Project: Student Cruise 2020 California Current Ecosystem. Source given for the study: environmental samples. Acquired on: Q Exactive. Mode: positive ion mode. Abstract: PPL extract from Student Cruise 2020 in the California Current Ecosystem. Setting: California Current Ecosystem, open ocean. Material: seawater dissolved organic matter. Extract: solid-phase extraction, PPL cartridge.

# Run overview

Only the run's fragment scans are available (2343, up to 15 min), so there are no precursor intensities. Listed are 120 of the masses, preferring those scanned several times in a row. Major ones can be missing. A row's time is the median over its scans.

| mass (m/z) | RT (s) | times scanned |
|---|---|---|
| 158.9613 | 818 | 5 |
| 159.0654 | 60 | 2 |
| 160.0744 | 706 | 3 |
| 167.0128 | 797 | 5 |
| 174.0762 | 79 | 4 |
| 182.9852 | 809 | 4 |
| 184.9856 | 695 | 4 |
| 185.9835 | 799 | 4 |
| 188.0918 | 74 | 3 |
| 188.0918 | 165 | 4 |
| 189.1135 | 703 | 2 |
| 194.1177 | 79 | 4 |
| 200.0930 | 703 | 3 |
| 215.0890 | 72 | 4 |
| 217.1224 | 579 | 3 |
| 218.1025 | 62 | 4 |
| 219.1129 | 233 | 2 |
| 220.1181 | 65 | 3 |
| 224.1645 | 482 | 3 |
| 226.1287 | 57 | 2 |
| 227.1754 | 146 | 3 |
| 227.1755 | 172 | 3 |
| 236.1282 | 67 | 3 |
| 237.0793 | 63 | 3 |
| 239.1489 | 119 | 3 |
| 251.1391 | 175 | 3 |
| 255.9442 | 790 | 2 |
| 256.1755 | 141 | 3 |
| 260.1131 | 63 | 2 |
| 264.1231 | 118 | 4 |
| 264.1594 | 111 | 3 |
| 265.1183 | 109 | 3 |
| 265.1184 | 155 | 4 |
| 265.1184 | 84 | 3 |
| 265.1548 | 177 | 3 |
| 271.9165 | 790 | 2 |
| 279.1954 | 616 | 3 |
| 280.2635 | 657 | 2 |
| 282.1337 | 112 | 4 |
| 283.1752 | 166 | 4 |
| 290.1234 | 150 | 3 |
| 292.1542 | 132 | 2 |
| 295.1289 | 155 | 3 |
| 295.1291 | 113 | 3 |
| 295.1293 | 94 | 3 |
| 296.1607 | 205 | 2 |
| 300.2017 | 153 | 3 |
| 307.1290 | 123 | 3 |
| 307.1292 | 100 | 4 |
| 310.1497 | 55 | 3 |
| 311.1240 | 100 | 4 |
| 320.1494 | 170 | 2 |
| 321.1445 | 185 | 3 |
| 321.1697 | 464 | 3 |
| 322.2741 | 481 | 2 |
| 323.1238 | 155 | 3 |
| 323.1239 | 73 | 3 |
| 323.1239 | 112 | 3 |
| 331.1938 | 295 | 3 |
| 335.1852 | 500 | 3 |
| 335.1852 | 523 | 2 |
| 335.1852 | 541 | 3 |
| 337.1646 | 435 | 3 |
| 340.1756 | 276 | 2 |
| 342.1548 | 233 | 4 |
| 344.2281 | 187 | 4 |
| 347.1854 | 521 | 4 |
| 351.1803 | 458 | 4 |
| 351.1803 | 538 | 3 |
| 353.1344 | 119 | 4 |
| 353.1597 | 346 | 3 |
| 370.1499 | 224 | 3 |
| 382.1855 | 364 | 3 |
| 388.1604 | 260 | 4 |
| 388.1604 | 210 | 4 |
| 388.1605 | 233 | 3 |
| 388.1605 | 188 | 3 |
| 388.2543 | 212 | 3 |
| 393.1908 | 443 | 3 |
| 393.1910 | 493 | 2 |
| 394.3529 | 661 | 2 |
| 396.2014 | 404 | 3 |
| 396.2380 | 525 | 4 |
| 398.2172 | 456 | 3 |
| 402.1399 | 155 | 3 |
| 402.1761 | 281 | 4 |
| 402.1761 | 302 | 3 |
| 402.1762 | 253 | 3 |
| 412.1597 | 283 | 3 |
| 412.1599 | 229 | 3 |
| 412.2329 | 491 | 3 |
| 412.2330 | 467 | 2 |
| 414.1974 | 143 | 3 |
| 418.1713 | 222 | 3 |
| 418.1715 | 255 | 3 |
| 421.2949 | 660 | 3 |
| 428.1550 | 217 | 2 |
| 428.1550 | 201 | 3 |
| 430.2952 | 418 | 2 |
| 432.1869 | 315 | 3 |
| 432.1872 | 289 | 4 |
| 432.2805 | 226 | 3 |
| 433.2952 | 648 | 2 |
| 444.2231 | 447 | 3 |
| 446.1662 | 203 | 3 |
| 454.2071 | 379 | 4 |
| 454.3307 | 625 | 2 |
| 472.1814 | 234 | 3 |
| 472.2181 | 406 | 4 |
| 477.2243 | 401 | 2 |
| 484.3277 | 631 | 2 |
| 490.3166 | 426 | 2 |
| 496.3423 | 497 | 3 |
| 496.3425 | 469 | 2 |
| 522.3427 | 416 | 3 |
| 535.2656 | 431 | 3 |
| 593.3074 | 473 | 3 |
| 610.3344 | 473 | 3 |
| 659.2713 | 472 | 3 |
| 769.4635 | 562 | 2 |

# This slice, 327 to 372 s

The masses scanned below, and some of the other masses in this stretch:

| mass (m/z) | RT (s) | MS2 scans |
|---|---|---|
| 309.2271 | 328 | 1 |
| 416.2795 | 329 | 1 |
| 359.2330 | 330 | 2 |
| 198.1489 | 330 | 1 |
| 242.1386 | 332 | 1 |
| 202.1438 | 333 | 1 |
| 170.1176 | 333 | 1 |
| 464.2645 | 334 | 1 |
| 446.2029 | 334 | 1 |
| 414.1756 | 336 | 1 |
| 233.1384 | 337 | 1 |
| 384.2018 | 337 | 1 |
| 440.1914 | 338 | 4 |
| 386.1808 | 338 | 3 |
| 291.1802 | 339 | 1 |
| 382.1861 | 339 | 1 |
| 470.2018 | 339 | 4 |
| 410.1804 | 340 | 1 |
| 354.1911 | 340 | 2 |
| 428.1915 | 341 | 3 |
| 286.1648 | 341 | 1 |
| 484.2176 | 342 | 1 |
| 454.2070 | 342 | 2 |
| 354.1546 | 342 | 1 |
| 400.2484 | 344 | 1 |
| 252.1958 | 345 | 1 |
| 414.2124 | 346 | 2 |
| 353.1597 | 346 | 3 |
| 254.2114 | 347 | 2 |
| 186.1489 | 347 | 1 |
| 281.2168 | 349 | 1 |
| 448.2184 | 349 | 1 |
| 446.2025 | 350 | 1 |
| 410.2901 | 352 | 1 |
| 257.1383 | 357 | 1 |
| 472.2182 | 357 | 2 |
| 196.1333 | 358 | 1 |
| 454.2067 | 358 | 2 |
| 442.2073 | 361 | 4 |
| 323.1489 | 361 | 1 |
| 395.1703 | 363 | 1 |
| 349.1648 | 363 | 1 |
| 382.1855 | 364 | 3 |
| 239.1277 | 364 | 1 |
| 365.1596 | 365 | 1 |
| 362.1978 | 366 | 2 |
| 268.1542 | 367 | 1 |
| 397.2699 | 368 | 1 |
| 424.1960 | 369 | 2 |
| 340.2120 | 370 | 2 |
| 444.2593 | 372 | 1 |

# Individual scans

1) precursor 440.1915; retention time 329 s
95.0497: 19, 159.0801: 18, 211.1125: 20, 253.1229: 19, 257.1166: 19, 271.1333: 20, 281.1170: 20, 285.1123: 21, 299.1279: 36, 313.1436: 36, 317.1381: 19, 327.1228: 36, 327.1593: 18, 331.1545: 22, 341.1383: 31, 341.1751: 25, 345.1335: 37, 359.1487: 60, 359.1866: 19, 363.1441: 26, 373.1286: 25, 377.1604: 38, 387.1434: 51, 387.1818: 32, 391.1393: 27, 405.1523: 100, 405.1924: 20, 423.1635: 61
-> C21H30NO9+; most likely C21H26O9 as [M+NH4]+. No structure assigned.

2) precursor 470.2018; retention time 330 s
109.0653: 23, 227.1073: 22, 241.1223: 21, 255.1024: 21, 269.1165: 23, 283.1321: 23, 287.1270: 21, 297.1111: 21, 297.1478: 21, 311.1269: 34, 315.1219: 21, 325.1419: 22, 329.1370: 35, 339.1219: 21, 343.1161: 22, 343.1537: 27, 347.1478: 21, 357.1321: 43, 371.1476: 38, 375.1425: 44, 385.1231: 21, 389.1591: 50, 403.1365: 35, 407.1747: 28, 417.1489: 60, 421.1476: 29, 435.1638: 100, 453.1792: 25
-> Low-mass fragments fit 109.0653 C7H9O+. No confident formula. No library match.

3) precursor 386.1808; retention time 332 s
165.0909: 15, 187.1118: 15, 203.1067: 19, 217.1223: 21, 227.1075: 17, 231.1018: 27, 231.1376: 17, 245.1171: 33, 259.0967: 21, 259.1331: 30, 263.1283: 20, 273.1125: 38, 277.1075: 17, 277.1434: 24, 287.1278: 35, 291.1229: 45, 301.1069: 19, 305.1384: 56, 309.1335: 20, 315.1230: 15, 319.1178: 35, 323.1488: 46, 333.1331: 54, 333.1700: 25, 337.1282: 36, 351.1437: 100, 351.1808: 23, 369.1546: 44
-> C18H28NO8+; most likely C18H24O8 as [M+NH4]+. No structure assigned.

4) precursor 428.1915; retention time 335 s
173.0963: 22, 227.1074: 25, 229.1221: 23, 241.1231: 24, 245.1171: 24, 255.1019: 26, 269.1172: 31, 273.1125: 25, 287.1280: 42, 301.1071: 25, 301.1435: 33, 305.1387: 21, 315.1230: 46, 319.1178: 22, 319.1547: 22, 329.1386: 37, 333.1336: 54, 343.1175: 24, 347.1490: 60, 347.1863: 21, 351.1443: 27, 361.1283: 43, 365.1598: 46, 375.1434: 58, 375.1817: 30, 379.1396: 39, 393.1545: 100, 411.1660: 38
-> C20H30NO9+; most likely C20H26O9 as [M+NH4]+. No structure assigned.

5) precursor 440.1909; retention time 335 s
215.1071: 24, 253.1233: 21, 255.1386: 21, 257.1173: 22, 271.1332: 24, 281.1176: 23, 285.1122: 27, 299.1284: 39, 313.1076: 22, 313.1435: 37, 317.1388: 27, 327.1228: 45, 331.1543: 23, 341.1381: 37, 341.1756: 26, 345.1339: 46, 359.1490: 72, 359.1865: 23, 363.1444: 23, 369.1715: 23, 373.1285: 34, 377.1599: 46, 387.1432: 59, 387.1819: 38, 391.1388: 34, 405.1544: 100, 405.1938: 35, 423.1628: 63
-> C21H30NO9+; most likely C21H26O9 as [M+NH4]+. No structure assigned.

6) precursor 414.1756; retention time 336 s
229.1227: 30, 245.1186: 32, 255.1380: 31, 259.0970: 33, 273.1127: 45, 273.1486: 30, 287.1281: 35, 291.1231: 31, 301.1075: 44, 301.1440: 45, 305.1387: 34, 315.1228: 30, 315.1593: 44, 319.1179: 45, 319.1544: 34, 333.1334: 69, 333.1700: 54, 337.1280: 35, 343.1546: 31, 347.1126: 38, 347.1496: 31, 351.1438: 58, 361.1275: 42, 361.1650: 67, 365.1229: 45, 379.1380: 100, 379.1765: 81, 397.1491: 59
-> C19H28NO9+; most likely C19H24O9 as [M+NH4]+. No structure assigned.

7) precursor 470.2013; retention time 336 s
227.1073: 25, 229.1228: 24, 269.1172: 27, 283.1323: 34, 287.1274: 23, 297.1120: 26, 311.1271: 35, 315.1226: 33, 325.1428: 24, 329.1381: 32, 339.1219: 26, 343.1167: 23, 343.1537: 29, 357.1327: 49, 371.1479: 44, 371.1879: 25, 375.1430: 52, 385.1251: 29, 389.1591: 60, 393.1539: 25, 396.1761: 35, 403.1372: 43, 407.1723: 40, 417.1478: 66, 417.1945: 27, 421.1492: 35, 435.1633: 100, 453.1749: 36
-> The ion is C22H32NO10+. This scan alone may not settle the call.

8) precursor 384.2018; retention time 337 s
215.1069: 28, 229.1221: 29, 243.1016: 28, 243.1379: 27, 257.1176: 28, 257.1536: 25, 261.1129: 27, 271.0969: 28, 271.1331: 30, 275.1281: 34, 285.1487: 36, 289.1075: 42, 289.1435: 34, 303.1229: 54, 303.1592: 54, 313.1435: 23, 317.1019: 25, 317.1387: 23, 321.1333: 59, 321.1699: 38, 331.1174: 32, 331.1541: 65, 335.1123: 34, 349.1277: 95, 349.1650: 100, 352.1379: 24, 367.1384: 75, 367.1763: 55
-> C19H30NO7+; most likely C19H26O7 as [M+NH4]+. No structure assigned.

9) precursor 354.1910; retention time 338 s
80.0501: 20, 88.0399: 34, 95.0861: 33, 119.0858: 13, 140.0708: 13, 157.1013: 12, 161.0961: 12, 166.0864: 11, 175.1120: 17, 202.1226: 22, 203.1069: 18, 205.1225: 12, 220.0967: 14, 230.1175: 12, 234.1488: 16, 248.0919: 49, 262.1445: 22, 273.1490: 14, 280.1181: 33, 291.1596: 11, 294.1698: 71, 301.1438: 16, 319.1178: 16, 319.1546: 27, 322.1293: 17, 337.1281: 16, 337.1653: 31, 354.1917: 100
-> The ion is C18H28NO6+. This scan alone may not settle the call. Estimated probability 0.94.
Assigned peaks:
  95.0861: C7H11+
  119.0858: C9H11+
  157.1013: C12H13+
  161.0961: C11H13O+
  166.0864: C9H12NO2+
  175.1120: C12H15O+
  202.1226: C13H16NO+
  203.1069: C13H15O2+
  205.1225: C13H17O2+
  234.1488: C14H20NO2+
  262.1445: C15H20NO3+ loss of C3H8O3
  273.1490: C17H21O3+
  291.1596: C17H23O4+ loss of CH5NO2
  301.1438: C18H21O4+ loss of 2 H2O + NH3
  319.1546: C18H23O5+ loss of H2O + NH3
  337.1653: C18H25O6+ loss of NH3
  354.1917: C18H28NO6+ precursor

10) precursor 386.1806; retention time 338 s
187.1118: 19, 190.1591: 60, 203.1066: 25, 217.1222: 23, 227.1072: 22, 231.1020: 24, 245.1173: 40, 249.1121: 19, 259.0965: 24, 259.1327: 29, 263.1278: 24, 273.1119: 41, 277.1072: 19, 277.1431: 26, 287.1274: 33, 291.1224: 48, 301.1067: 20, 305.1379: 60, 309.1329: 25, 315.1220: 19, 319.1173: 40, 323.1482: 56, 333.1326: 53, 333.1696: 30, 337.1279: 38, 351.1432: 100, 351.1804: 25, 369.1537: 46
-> The ion is C18H28NO8+. This scan alone may not settle the call.

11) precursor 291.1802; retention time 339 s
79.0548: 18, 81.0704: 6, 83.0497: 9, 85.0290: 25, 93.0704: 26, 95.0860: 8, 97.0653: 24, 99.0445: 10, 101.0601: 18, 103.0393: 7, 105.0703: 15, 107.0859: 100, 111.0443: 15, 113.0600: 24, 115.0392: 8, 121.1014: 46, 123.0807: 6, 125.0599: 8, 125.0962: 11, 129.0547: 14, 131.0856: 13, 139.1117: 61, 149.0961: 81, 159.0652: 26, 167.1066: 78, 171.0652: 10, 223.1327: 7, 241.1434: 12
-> C14H27O6+; most likely C14H26O6 as [M+H]+. No structure assigned. Estimated probability 0.88.
Assigned peaks:
  79.0548: C6H7+
  81.0704: C6H9+
  83.0497: C5H7O+
  85.0290: C4H5O2+
  93.0704: C7H9+
  95.0860: C7H11+
  97.0653: C6H9O+
  99.0445: C5H7O2+
  101.0601: C5H9O2+
  103.0393: C4H7O3+
  105.0703: C8H9+
  107.0859: C8H11+
  111.0443: C6H7O2+
  113.0600: C6H9O2+
  115.0392: C5H7O3+
  121.1014: C9H13+
  123.0807: C8H11O+
  125.0599: C7H9O2+
  125.0962: C8H13O+
  129.0547: C6H9O3+
  131.0856: C10H11+
  139.1117: C9H15O+
  149.0961: C10H13O+
  159.0652: C7H11O4+

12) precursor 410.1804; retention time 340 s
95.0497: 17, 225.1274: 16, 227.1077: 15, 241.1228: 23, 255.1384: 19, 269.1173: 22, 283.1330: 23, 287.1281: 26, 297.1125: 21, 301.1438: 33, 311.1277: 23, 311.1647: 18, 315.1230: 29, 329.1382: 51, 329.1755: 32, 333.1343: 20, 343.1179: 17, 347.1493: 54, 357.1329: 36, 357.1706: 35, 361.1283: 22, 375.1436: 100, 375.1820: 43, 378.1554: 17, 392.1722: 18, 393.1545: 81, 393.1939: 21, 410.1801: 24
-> C20H28NO8+; most likely C20H24O8 as [M+NH4]+. No structure assigned.

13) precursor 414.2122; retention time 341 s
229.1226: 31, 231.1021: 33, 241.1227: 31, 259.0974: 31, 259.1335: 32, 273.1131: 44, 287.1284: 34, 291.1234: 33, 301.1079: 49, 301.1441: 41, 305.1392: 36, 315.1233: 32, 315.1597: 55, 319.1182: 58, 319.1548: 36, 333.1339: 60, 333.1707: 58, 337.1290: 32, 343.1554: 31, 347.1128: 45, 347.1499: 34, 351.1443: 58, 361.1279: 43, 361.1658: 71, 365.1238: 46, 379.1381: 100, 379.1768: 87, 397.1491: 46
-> C20H32NO8+; most likely C20H28O8 as [M+NH4]+. No structure assigned. Estimated probability 0.96.
Assigned peaks:
  287.1284: C17H19O4+
  301.1079: C17H17O5+
  301.1441: C18H21O4+
  305.1392: C17H21O5+
  315.1233: C18H19O5+
  315.1597: C19H23O4+
  319.1182: C17H19O6+
  319.1548: C18H23O5+
  333.1339: C18H21O6+
  333.1707: C19H25O5+
  337.1290: C17H21O7+
  343.1554: C20H23O5+
  347.1499: C19H23O6+
  351.1443: C18H23O7+
  361.1658: C20H25O6+ loss of 2 H2O + NH3
  379.1768: C20H27O7+ loss of H2O + NH3

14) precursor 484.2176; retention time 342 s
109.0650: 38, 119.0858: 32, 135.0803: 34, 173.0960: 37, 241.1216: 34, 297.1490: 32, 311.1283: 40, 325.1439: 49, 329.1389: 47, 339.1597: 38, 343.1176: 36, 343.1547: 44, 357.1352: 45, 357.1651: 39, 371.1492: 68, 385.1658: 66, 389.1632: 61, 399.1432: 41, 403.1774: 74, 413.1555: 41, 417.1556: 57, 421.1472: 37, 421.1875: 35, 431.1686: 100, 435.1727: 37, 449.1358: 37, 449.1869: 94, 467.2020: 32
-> The ion is C23H34NO10+.

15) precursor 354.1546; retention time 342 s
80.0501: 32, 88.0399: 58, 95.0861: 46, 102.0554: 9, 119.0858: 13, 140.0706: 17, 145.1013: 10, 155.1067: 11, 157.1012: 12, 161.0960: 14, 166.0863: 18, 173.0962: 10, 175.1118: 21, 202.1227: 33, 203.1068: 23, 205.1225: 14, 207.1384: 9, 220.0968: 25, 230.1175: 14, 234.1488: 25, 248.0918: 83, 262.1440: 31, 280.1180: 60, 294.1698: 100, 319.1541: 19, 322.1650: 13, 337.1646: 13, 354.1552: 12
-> The ion is C17H24NO7+. Estimated probability 0.97.
Assigned peaks:
  80.0501: C5H6N+
  88.0399: C3H6NO2+
  95.0861: C7H11+
  102.0554: C4H8NO2+
  119.0858: C9H11+
  140.0706: C7H10NO2+
  155.1067: C9H15O2+
  157.1012: C12H13+
  161.0960: C11H13O+
  166.0863: C9H12NO2+
  173.0962: C12H13O+
  175.1118: C12H15O+
  202.1227: C13H16NO+
  203.1068: C13H15O2+
  205.1225: C13H17O2+
  207.1384: C13H19O2+
  220.0968: C12H14NO3+
  248.0918: C13H14NO4+
  262.1440: C15H20NO3+ loss of C2H4O4
  354.1552: C17H24NO7+ precursor

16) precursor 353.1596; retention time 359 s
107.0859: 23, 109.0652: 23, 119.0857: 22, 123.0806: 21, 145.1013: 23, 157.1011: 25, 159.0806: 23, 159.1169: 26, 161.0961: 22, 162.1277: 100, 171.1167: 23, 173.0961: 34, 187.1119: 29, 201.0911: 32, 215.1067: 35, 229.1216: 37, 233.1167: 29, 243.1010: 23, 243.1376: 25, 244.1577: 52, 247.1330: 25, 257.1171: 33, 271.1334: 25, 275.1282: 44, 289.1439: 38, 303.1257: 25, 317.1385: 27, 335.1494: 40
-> C18H25O7+; most likely C18H24O7 as [M+H]+. No structure assigned. Estimated probability 0.93.
Assigned peaks:
  107.0859: C8H11+
  109.0652: C7H9O+
  119.0857: C9H11+
  123.0806: C8H11O+
  157.1011: C12H13+
  159.0806: C11H11O+
  159.1169: C12H15+
  161.0961: C11H13O+
  171.1167: C13H15+
  173.0961: C12H13O+
  187.1119: C13H15O+
  201.0911: C13H13O2+
  215.1067: C14H15O2+
  247.1330: C15H19O3+
  271.1334: C17H19O3+
  275.1282: C16H19O4+ loss of C2H6O3
  289.1439: C17H21O4+ loss of CH2O2 + H2O
  335.1494: C18H23O6+ loss of H2O

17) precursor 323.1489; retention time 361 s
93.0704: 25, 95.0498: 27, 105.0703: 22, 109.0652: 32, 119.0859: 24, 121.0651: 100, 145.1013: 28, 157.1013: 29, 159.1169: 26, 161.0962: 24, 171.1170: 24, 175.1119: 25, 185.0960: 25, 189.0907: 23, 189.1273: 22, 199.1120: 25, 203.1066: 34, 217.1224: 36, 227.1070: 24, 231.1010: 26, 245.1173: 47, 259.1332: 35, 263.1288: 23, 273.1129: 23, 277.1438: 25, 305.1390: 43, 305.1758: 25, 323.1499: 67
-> C17H23O6+; most likely C17H22O6 as [M+H]+. No structure assigned. Estimated probability 0.89.
Assigned peaks:
  93.0704: C7H9+
  95.0498: C6H7O+
  105.0703: C8H9+
  109.0652: C7H9O+
  119.0859: C9H11+
  121.0651: C8H9O+
  157.1013: C12H13+
  159.1169: C12H15+
  161.0962: C11H13O+
  171.1170: C13H15+
  175.1119: C12H15O+
  185.0960: C13H13O+
  189.1273: C13H17O+
  199.1120: C14H15O+
  203.1066: C13H15O2+
  217.1224: C14H17O2+
  227.1070: C15H15O2+
  245.1173: C15H17O3+ loss of C2H6O3
  259.1332: C16H19O3+ loss of CH2O2 + H2O
  263.1288: C15H19O4+ loss of C2H4O2
  273.1129: C16H17O4+
  277.1438: C16H21O4+ loss of CH2O2
  305.1390: C17H21O5+ loss of H2O
  323.1499: C17H23O6+ precursor

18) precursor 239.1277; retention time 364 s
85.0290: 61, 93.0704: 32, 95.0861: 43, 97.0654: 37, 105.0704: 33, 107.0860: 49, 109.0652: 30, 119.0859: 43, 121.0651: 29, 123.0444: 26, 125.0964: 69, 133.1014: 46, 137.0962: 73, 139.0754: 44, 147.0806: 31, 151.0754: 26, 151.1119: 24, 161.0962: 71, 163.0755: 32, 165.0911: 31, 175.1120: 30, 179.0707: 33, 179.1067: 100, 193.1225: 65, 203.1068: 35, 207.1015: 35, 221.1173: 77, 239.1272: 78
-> Mass differences fit H2O to 221.1173, CH2O2 to 193.1225, C2H4O2 to 179.1067, C5H8O4 to 107.0860. Low-mass fragments fit 151.1119 C10H15O+, 147.0806 C10H11O+, 137.0962 C9H13O+, 125.0964 C8H13O+, 123.0444 C7H7O2+, 121.0651 C8H9O+, 119.0859 C9H11+, 109.0652 C7H9O+, 107.0860 C8H11+, 105.0704 C8H9+, 97.0654 C6H9O+, 95.0861 C7H11+, 93.0704 C7H9+, 85.0290 C4H5O2+. No confident formula. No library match.

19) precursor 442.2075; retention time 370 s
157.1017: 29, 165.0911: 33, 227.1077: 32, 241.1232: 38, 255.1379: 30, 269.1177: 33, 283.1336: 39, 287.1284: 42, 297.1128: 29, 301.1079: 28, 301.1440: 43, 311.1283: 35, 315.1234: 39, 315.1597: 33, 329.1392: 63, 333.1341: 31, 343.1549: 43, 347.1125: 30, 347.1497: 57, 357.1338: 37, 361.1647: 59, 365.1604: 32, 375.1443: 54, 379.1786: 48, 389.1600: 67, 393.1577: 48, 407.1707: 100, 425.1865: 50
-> C21H32NO9+; most likely C21H28O9 as [M+NH4]+. No structure assigned. Estimated probability 0.91.
Assigned peaks:
  157.1017: C12H13+
  165.0911: C10H13O2+
  227.1077: C15H15O2+
  241.1232: C16H17O2+
  283.1336: C18H19O3+
  297.1128: C18H17O4+
  301.1440: C18H21O4+
  311.1283: C19H19O4+
  315.1234: C18H19O5+
  315.1597: C19H23O4+
  329.1392: C19H21O5+
  333.1341: C18H21O6+
  343.1549: C20H23O5+
  347.1497: C19H23O6+
  357.1338: C20H21O6+
  365.1604: C19H25O7+ loss of C2H7NO2
  375.1443: C20H23O7+
  389.1600: C21H25O7+ loss of 2 H2O + NH3
  407.1707: C21H27O8+ loss of H2O + NH3

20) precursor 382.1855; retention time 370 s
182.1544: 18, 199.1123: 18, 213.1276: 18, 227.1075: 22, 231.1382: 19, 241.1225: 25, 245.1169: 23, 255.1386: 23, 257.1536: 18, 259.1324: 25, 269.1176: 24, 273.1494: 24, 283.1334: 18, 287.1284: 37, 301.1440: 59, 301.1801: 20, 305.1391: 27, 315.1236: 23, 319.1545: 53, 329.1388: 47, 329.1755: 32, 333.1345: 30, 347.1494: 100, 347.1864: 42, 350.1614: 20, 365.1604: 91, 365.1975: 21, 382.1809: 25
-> C19H28NO7+; most likely C19H24O7 as [M+NH4]+. No structure assigned. Estimated probability 0.95.
Assigned peaks:
  182.1544: C11H20NO+
  199.1123: C14H15O+
  213.1276: C15H17O+
  231.1382: C15H19O2+
  241.1225: C16H17O2+
  255.1386: C17H19O2+
  269.1176: C17H17O3+
  273.1494: C17H21O3+
  283.1334: C18H19O3+
  287.1284: C17H19O4+
  301.1440: C18H21O4+
  305.1391: C17H21O5+ loss of C2H7NO2
  315.1236: C18H19O5+
  319.1545: C18H23O5+ loss of CH5NO2
  329.1388: C19H21O5+ loss of 2 H2O + NH3
  333.1345: C18H21O6+
  347.1494: C19H23O6+ loss of H2O + NH3
  350.1614: C18H24NO6+ loss of CH4O
  365.1604: C19H25O7+ loss of NH3

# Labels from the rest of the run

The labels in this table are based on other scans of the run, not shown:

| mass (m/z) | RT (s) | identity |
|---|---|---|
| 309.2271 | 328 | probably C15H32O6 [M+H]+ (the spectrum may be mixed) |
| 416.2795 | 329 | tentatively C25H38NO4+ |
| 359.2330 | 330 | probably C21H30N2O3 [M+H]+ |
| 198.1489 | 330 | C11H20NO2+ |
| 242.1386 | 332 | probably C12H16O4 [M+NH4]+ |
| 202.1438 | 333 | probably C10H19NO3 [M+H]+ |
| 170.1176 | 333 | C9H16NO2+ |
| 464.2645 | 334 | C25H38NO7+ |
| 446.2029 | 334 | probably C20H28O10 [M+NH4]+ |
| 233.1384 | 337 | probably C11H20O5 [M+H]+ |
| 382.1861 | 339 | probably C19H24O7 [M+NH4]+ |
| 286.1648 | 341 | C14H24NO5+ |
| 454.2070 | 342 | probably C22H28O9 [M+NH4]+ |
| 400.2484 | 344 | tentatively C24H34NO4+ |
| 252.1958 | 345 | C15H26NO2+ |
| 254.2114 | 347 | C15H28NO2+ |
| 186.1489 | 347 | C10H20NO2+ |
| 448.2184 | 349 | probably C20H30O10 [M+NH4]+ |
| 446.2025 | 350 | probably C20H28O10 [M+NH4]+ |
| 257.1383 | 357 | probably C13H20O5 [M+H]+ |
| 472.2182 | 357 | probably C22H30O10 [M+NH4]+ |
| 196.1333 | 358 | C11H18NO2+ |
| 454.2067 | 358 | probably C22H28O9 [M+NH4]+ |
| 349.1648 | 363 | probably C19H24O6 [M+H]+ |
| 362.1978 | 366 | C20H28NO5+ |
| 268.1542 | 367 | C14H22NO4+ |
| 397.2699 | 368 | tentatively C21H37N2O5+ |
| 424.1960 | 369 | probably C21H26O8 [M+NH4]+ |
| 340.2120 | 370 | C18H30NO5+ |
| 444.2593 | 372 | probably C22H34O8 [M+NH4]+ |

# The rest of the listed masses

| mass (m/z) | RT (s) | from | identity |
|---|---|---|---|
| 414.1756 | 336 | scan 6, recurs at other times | probably C19H24O9 [M+NH4]+ (perhaps background, or a peak's tail) |
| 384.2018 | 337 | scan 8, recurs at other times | probably C19H26O7 [M+NH4]+ (perhaps background, or a peak's tail) |
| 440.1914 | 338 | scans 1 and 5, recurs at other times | probably C21H26O9 [M+NH4]+ (perhaps background, or a peak's tail) |
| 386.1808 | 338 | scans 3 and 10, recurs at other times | probably C18H24O8 [M+NH4]+ (perhaps background, or a peak's tail) |
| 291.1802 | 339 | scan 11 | probably C14H26O6 [M+H]+ |
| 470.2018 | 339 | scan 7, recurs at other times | probably C22H32NO10+ (perhaps background, or a peak's tail) |
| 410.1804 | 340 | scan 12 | probably C20H24O8 [M+NH4]+ |
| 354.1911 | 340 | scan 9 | probably C18H28NO6+ |
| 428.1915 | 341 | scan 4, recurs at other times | probably C20H26O9 [M+NH4]+ (perhaps background, or a peak's tail) |
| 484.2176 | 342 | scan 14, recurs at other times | probably C23H34NO10+ (perhaps background, or a peak's tail) |
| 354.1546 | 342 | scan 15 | C17H24NO7+ |
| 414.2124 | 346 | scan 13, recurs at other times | probably C20H28O8 [M+NH4]+ (perhaps background, or a peak's tail) |
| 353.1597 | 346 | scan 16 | probably C18H24O7 [M+H]+ |
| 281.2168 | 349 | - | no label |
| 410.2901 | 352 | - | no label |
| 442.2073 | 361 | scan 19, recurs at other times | probably C21H28O9 [M+NH4]+ (perhaps background, or a peak's tail) |
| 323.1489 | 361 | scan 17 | probably C17H22O6 [M+H]+ |
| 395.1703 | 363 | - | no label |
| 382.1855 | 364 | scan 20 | probably C19H24O7 [M+NH4]+ |
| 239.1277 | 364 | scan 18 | no label |
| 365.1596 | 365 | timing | probably [M+H]+ of the molecule that gives 382.1855 (C19H24O7) |

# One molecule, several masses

- At 364 s, 2 masses probably come from one molecule, C19H24O7: 382.1855 [M+NH4]+ and 365.1596 [M+H]+.